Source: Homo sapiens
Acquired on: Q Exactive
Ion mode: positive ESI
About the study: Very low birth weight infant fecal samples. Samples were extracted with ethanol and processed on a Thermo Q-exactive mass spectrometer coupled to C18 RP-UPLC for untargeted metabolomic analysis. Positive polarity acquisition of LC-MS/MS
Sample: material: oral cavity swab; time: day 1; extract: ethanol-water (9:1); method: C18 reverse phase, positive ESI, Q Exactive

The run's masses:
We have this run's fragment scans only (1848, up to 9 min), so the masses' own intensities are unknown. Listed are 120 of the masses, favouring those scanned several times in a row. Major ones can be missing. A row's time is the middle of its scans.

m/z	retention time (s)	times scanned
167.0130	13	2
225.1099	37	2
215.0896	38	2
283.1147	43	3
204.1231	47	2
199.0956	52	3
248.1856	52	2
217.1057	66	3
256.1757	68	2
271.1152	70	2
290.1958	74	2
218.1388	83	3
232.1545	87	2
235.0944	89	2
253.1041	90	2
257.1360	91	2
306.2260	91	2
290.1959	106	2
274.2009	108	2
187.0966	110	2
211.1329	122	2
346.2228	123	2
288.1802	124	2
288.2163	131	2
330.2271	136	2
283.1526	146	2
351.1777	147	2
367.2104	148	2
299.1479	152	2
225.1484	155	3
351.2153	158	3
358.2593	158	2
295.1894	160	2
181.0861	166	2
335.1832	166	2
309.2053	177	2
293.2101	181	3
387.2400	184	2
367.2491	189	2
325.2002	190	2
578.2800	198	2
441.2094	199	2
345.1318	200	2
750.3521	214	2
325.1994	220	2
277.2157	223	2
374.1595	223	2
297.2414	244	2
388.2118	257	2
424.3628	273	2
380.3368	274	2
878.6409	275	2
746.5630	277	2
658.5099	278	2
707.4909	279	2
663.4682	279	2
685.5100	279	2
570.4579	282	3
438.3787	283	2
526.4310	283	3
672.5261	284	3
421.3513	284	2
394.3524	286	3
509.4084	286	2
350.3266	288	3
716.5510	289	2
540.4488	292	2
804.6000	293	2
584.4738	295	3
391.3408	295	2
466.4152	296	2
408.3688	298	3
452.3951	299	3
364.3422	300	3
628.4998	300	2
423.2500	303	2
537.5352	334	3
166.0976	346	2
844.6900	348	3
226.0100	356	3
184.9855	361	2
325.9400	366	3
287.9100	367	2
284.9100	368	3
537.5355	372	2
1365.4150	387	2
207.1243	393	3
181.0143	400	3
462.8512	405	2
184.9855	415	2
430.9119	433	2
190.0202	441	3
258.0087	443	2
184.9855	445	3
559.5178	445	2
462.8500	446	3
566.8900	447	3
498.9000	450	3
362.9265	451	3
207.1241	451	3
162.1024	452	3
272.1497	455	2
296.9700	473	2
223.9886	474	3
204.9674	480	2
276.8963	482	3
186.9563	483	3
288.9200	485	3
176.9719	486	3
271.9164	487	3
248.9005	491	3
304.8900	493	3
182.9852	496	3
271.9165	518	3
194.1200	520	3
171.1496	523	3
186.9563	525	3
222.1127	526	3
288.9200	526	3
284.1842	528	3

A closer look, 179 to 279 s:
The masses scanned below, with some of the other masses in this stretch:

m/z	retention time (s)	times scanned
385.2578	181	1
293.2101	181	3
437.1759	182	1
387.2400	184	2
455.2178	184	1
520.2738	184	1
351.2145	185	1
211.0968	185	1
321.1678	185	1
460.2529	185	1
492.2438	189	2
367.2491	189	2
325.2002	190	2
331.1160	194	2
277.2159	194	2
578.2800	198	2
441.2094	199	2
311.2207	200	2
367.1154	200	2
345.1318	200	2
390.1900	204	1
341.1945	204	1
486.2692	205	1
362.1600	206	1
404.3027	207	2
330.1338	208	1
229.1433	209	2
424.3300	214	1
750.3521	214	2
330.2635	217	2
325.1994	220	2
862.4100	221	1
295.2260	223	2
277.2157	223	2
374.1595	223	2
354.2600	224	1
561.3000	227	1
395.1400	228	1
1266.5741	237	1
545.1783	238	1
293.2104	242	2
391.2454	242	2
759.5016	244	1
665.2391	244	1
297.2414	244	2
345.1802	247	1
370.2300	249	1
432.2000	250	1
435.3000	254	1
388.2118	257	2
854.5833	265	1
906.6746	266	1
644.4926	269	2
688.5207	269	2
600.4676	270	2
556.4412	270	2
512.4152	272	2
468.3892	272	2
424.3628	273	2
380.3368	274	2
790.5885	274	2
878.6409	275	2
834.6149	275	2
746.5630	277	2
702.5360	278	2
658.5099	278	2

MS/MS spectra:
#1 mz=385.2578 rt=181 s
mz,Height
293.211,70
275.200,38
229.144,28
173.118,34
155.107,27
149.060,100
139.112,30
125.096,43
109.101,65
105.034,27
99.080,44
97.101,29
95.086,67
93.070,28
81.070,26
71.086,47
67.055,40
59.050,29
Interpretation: Best ion formula, uncertain: C21H37O6+. Confidence 0.56.
Fragment ions: m/z 59.050 C3H7O+; m/z 67.055 C5H7+; m/z 71.086 C5H11+; m/z 81.070 C6H9+; m/z 93.070 C7H9+; m/z 95.086 C7H11+; m/z 97.101 C7H13+; m/z 99.080 C6H11O+; m/z 105.034 C7H5O+; m/z 109.101 C8H13+; m/z 125.096 C8H13O+; m/z 139.112 C9H15O+; m/z 149.060 C9H9O2+; m/z 155.107 C9H15O2+; m/z 173.118 C9H17O3+; m/z 229.144 C12H21O4+; m/z 275.200 C18H27O2+; m/z 293.211 C18H29O3+

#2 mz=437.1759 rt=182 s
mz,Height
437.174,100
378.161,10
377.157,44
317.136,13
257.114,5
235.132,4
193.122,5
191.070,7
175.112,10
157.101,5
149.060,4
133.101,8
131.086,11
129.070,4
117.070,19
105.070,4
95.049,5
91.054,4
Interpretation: Precursor loses C2H4O2 to 377.157, C6H12O6 to 257.114. Low-mass fragments fit 157.101 C12H13+, 133.101 C10H13+, 131.086 C10H11+, 129.070 C10H9+, 117.070 C9H9+, 105.070 C8H9+, 91.054 C7H7+. Formula candidates: C17H29N2O11+, score 0.46. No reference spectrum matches.

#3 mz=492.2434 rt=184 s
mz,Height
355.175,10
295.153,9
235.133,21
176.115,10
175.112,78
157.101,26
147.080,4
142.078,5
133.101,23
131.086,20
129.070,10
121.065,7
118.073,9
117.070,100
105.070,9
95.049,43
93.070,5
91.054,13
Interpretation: C22H38NO11+; most likely C22H34O11 as [M+NH4]+. No structure assigned. Confidence 0.89.
Fragment ions: m/z 91.054 C7H7+; m/z 93.070 C7H9+; m/z 95.049 C6H7O+; m/z 105.070 C8H9+; m/z 117.070 C9H9+; m/z 121.065 C8H9O+; m/z 129.070 C10H9+; m/z 131.086 C10H11+; m/z 133.101 C10H13+; m/z 147.080 C10H11O+; m/z 157.101 C12H13+; m/z 175.112 C12H15O+; m/z 235.133 C14H19O3+; m/z 295.153 C16H23O5+; m/z 355.175 C18H27O7+

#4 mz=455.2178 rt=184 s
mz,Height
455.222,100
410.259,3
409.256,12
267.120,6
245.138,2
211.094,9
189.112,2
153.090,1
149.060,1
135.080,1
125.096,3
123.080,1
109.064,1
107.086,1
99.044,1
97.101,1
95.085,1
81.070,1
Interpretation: Low-mass fragments fit 107.086 C8H11+, 97.101 C7H13+, 95.085 C7H11+, 81.070 C6H9+. Formula: undetermined. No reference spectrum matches.

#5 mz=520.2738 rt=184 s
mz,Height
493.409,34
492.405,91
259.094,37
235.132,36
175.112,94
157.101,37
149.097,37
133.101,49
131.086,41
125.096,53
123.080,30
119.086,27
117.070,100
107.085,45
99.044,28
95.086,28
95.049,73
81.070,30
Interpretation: Best ion formula, uncertain: C24H42NO11+. This spectrum alone may not be enough to confirm it. Confidence 0.60.
Fragment ions: m/z 81.070 C6H9+; m/z 95.049 C6H7O+; m/z 95.086 C7H11+; m/z 99.044 C5H7O2+; m/z 107.085 C8H11+; m/z 117.070 C9H9+; m/z 119.086 C9H11+; m/z 123.080 C8H11O+; m/z 125.096 C8H13O+; m/z 131.086 C10H11+; m/z 133.101 C10H13+; m/z 149.097 C10H13O+; m/z 157.101 C12H13+; m/z 175.112 C12H15O+; m/z 235.132 C14H19O3+

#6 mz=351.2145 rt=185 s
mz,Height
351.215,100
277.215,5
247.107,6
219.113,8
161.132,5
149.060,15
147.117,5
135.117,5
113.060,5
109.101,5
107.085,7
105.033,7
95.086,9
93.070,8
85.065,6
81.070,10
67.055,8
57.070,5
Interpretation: Best ion formula, uncertain: C18H32NaO5+. Confidence 0.56.
Fragment ions: m/z 57.070 C4H9+; m/z 67.055 C5H7+; m/z 81.070 C6H9+; m/z 85.065 C5H9O+; m/z 93.070 C7H9+; m/z 95.086 C7H11+; m/z 105.033 C7H5O+; m/z 107.085 C8H11+; m/z 109.101 C8H13+; m/z 113.060 C6H9O2+; m/z 135.117 C10H15+; m/z 147.117 C11H15+; m/z 149.060 C9H9O2+; m/z 161.132 C12H17+; m/z 351.215 C18H32NaO5+ precursor

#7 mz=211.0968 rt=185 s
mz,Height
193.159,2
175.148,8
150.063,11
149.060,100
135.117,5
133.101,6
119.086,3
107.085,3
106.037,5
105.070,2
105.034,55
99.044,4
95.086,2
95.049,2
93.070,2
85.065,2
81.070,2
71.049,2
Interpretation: [M+H]+ of C11H14O4; a weak lead is 2-(2-Hydroxyethoxy)ethyl benzoate, O=C(OCCOCCO)c1ccccc1 or something close to it. Confidence 0.52. Likely class: Benzene and substituted derivatives.
Candidates for C11H14O4 [M+H]+, with the chance of each: 43% 2-(2-Hydroxyethoxy)ethyl benzoate, O=C(OCCOCCO)c1ccccc1; 57% not listed
Fragment ions: m/z 105.034 C7H5O+; m/z 133.101 C10H13+; m/z 149.060 C9H9O2+

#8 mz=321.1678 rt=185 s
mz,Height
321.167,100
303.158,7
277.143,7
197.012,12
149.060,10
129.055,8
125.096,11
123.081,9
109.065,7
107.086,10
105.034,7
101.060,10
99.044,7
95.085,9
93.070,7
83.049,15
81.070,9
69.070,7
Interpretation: Best ion formula, uncertain: C18H25O5+. May be an in-source fragment. Confidence 0.63.
Fragment ions: m/z 69.070 C5H9+; m/z 81.070 C6H9+; m/z 83.049 C5H7O+; m/z 93.070 C7H9+; m/z 95.085 C7H11+; m/z 99.044 C5H7O2+; m/z 101.060 C5H9O2+; m/z 105.034 C7H5O+; m/z 107.086 C8H11+; m/z 109.065 C7H9O+; m/z 123.081 C8H11O+; m/z 125.096 C8H13O+; m/z 129.055 C6H9O3+; m/z 149.060 C9H9O2+; m/z 277.143 C16H21O4+; m/z 303.158 C18H23O4+; m/z 321.167 C18H25O5+ precursor

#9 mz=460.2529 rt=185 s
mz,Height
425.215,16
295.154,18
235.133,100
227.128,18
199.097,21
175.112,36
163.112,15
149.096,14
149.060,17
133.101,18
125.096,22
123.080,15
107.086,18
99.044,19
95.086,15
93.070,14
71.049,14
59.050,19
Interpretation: Best ion formula, uncertain: C22H38NO9+. Confidence 0.78.
Fragment ions: m/z 59.050 C3H7O+; m/z 71.049 C4H7O+; m/z 93.070 C7H9+; m/z 95.086 C7H11+; m/z 99.044 C5H7O2+; m/z 107.086 C8H11+; m/z 123.080 C8H11O+; m/z 125.096 C8H13O+; m/z 133.101 C10H13+; m/z 149.060 C9H9O2+; m/z 149.096 C10H13O+; m/z 163.112 C11H15O+; m/z 175.112 C12H15O+; m/z 199.097 C10H15O4+; m/z 227.128 C12H19O4+; m/z 235.133 C14H19O3+; m/z 295.154 C16H23O5+; m/z 425.215 C22H33O8+

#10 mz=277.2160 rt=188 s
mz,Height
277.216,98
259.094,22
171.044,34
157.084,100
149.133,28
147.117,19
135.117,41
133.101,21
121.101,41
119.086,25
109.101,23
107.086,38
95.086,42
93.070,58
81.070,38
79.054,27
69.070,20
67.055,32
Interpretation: Composition C18H29O2+; not identified further. Confidence 1.00. Likely class: Fatty Acyls.
Fragment ions: m/z 67.055 C5H7+; m/z 69.070 C5H9+; m/z 79.054 C6H7+; m/z 81.070 C6H9+; m/z 93.070 C7H9+; m/z 95.086 C7H11+; m/z 107.086 C8H11+; m/z 109.101 C8H13+; m/z 119.086 C9H11+; m/z 121.101 C9H13+; m/z 133.101 C10H13+; m/z 135.117 C10H15+; m/z 147.117 C11H15+; m/z 149.133 C11H17+; m/z 277.216 C18H29O2+ precursor

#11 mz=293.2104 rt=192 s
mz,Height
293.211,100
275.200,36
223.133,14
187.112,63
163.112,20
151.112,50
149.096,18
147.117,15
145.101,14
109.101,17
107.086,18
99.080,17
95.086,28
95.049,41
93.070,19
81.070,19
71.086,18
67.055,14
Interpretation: Composition C18H29O3+; not identified further. Confidence 1.00. Likely class: Fatty Acyls.
Fragment ions: m/z 67.055 C5H7+; m/z 71.086 C5H11+; m/z 81.070 C6H9+; m/z 93.070 C7H9+; m/z 95.049 C6H7O+; m/z 95.086 C7H11+; m/z 99.080 C6H11O+; m/z 107.086 C8H11+; m/z 109.101 C8H13+; m/z 145.101 C11H13+; m/z 147.117 C11H15+; m/z 149.096 C10H13O+; m/z 151.112 C10H15O+; m/z 163.112 C11H15O+; m/z 223.133 C13H19O3+; m/z 275.200 C18H27O2+; m/z 293.211 C18H29O3+ precursor

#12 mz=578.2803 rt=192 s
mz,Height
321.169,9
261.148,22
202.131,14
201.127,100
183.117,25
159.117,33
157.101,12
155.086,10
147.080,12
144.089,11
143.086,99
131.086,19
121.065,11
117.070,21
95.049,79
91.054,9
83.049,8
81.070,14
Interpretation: C26H44NO13+; most likely C26H40O13 as [M+NH4]+. No structure assigned. Confidence 0.88.
Fragment ions: m/z 81.070 C6H9+; m/z 83.049 C5H7O+; m/z 91.054 C7H7+; m/z 95.049 C6H7O+; m/z 117.070 C9H9+; m/z 121.065 C8H9O+; m/z 131.086 C10H11+; m/z 143.086 C11H11+; m/z 147.080 C10H11O+; m/z 155.086 C12H11+; m/z 157.101 C12H13+; m/z 159.117 C12H15+; m/z 183.117 C14H15+; m/z 201.127 C14H17O+; m/z 261.148 C16H21O3+; m/z 321.169 C18H25O5+

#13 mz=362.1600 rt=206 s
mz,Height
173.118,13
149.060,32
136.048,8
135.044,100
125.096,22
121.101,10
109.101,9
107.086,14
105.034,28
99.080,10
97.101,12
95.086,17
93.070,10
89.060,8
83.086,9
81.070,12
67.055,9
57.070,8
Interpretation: C19H24NO6+; most likely C19H20O6 as [M+NH4]+. No structure assigned. Confidence 0.78.
Fragment ions: m/z 57.070 C4H9+; m/z 67.055 C5H7+; m/z 81.070 C6H9+; m/z 83.086 C6H11+; m/z 89.060 C4H9O2+; m/z 93.070 C7H9+; m/z 95.086 C7H11+; m/z 97.101 C7H13+; m/z 99.080 C6H11O+; m/z 105.034 C7H5O+; m/z 107.086 C8H11+; m/z 109.101 C8H13+; m/z 121.101 C9H13+; m/z 125.096 C8H13O+; m/z 135.044 C8H7O2+; m/z 149.060 C9H9O2+; m/z 173.118 C9H17O3+

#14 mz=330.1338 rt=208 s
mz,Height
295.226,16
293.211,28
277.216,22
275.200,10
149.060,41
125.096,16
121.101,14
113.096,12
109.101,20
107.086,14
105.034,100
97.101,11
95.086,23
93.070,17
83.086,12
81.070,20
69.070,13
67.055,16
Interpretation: C18H20NO5+; most likely C18H16O5 as [M+NH4]+. No structure assigned. Confidence 0.78.
Fragment ions: m/z 67.055 C5H7+; m/z 69.070 C5H9+; m/z 81.070 C6H9+; m/z 83.086 C6H11+; m/z 93.070 C7H9+; m/z 95.086 C7H11+; m/z 97.101 C7H13+; m/z 105.034 C7H5O+; m/z 107.086 C8H11+; m/z 109.101 C8H13+; m/z 113.096 C7H13O+; m/z 121.101 C9H13+; m/z 125.096 C8H13O+; m/z 149.060 C9H9O2+

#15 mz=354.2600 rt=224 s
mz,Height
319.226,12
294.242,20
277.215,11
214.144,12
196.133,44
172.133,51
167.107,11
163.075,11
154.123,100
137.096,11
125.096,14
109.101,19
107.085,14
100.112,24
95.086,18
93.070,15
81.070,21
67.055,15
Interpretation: Low-mass fragments fit 109.101 C8H13+, 107.085 C8H11+, 100.112 C6H14N+, 95.086 C7H11+, 93.070 C7H9+, 81.070 C6H9+, 67.055 C5H7+. Formula: undetermined. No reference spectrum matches.

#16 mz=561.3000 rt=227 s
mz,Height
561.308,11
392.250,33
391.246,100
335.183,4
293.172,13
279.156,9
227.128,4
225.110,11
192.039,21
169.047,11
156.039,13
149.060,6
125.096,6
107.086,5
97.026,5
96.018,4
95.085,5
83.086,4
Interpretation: Low-mass fragments fit 107.086 C8H11+. Formula candidates: C29H46NaO9+, score 0.08. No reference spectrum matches.

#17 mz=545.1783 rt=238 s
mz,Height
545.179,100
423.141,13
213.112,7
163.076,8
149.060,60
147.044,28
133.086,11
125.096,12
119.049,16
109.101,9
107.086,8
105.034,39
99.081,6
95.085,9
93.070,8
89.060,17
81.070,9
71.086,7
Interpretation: Low-mass fragments fit 109.101 C8H13+, 107.086 C8H11+, 95.085 C7H11+, 93.070 C7H9+, 89.060 C4H9O2+, 81.070 C6H9+, 71.086 C5H11+. Commonly read as 89.060 (polyethylene glycol unit), though other structures fit. Formula candidates: C31H29O9+, score 0.12. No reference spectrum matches.

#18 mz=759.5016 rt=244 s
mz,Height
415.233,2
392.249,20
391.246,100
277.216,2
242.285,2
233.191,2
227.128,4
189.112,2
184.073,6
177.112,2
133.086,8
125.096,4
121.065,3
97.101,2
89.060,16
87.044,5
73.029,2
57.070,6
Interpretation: Low-mass fragments fit 89.060 C4H9O2+, 87.044 C4H7O2+, 57.070 C4H9+. Commonly read as 89.060 (polyethylene glycol unit), though other structures fit. Formula candidates: C44H71O10+, score 0.16. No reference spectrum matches.

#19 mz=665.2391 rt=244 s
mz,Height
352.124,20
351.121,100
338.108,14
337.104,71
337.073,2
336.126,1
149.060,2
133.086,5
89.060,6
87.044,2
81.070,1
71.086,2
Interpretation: Low-mass fragments fit 89.060 C4H9O2+. Formula candidates: C27H41N2O17+, score 0.20; C30H42NaO15+, score 0.11. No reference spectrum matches.

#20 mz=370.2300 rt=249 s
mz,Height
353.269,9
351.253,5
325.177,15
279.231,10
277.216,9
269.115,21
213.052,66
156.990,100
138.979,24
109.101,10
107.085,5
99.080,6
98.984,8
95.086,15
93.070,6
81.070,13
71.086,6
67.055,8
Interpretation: Low-mass fragments fit 109.101 C8H13+, 107.085 C8H11+, 95.086 C7H11+, 93.070 C7H9+, 81.070 C6H9+, 71.086 C5H11+, 67.055 C5H7+. Formula: undetermined. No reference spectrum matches.

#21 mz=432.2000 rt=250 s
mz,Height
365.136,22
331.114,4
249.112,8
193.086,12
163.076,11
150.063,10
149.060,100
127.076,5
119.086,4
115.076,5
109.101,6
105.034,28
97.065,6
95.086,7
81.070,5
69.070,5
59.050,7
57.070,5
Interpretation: Low-mass fragments fit 109.101 C8H13+, 95.086 C7H11+, 59.050 C3H7O+, 57.070 C4H9+. Formula candidates: C23H30NO7+, score 0.26. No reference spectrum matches.

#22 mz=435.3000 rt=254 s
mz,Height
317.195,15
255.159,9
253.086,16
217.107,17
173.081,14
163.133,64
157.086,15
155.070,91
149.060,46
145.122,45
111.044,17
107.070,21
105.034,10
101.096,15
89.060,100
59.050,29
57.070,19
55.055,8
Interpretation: Low-mass fragments fit 163.133 C8H19O3+, 107.070 C4H11O3+, 89.060 C4H9O2+, 59.050 C3H7O+, 57.070 C4H9+, 55.055 C4H7+. Commonly read as 89.060 (polyethylene glycol unit), though other structures fit. Formula: undetermined. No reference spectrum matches.

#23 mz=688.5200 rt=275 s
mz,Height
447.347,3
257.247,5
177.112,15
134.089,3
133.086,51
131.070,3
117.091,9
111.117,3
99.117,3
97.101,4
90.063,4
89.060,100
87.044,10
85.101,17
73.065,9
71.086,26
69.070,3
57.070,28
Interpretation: [M+NH4]+ of C34H70O12; a weak lead is CCCCCCCCCCCCOCCOCCOCCOCCOCCOCCOCCOCCOCCOCCOCCO or something close to it. Confidence 0.57. Likely class: Organooxygen compounds.
Fragment ions: m/z 57.070 C4H9+; m/z 71.086 C5H11+; m/z 73.065 C4H9O+; m/z 85.101 C6H13+; m/z 87.044 C4H7O2+; m/z 89.060 C4H9O2+; m/z 117.091 C6H13O2+; m/z 133.086 C6H13O3+; m/z 177.112 C8H17O4+; m/z 257.247 C16H33O2+

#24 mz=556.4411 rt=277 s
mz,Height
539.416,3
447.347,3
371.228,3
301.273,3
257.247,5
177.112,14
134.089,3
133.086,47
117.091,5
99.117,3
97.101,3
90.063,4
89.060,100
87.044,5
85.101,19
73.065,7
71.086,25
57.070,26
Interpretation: [M+NH4]+ of C28H58O9; probably Octaethylene glycol monododecyl ether, CCCCCCCCCCCCOCCOCCOCCOCCOCCOCCOCCOCCO or a near isomer. Confidence 0.74. Likely class: Organooxygen compounds.
Fragment ions: m/z 57.070 C4H9+; m/z 71.086 C5H11+; m/z 73.065 C4H9O+; m/z 85.101 C6H13+; m/z 87.044 C4H7O2+; m/z 89.060 C4H9O2+; m/z 117.091 C6H13O2+; m/z 133.086 C6H13O3+; m/z 177.112 C8H17O4+; m/z 257.247 C16H33O2+

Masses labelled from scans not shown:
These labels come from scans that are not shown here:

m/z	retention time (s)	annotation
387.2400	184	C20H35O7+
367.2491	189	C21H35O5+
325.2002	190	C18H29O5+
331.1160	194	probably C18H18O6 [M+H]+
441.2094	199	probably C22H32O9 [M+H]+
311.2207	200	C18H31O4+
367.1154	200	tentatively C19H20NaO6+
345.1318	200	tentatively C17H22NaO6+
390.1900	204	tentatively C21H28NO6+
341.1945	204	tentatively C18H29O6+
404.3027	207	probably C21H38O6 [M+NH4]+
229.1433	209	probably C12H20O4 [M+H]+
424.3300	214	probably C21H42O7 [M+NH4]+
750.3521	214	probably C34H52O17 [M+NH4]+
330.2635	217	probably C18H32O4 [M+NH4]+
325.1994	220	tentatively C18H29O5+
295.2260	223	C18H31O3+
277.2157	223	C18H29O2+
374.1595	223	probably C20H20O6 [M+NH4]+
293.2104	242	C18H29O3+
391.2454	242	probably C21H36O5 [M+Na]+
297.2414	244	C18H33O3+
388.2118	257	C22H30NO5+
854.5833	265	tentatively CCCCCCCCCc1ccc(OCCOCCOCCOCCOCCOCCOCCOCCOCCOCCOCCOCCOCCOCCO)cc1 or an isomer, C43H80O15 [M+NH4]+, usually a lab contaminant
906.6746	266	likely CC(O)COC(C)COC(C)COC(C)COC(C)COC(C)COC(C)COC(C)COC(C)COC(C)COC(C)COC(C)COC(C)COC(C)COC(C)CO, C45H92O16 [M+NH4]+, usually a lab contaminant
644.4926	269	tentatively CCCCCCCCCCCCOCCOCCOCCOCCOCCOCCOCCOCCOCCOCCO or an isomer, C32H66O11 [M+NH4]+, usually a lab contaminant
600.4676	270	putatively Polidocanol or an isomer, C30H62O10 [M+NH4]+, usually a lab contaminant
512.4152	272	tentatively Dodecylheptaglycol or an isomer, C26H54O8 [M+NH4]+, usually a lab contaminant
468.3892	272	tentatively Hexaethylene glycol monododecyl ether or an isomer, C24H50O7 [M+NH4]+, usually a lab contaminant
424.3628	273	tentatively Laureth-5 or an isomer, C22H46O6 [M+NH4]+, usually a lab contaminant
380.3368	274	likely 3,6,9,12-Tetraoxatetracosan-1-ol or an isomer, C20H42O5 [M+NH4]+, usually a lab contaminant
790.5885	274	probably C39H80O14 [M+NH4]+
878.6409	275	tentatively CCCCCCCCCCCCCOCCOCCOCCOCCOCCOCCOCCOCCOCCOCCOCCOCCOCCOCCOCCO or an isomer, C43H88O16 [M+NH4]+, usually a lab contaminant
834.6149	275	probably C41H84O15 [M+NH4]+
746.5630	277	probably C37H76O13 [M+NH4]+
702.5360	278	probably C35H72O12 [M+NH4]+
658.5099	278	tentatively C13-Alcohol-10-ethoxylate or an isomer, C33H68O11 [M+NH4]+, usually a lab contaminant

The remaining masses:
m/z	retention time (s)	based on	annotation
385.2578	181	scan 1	tentatively C21H37O6+
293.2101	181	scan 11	C18H29O3+
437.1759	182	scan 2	unassigned
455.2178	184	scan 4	unassigned
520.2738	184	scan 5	tentatively C24H42NO11+
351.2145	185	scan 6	tentatively C18H32NaO5+
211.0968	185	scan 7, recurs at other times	tentatively 2-(2-Hydroxyethoxy)ethyl benzoate or an isomer, C11H14O4 [M+H]+, usually a lab contaminant (perhaps background, or a peak's tail)
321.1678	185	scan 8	tentatively C18H25O5+
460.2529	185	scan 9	tentatively C22H38NO9+
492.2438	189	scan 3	probably C22H34O11 [M+NH4]+
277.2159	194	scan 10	C18H29O2+
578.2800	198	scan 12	probably C26H40O13 [M+NH4]+
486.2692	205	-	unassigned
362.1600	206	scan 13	probably C19H20O6 [M+NH4]+
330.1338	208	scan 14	probably C18H16O5 [M+NH4]+
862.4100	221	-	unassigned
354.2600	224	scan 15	unassigned
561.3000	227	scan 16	unassigned
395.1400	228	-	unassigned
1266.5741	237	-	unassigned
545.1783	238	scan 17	unassigned
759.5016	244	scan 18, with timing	probably [2M+Na]+ of the molecule that gives 391.2454 (C21H36O5)
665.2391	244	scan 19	unassigned
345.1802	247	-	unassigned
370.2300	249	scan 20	unassigned
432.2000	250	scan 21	unassigned
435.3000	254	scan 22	unassigned
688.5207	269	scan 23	tentatively CCCCCCCCCCCCOCCOCCOCCOCCOCCOCCOCCOCCOCCOCCOCCO or an isomer, C34H70O12 [M+NH4]+, usually a lab contaminant
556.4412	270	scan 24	likely Octaethylene glycol monododecyl ether or an isomer, C28H58O9 [M+NH4]+, usually a lab contaminant

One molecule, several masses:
- At 242 s, 2 masses probably come from one molecule, C21H36O5: 391.2454 [M+Na]+ and 759.5016 [2M+Na]+.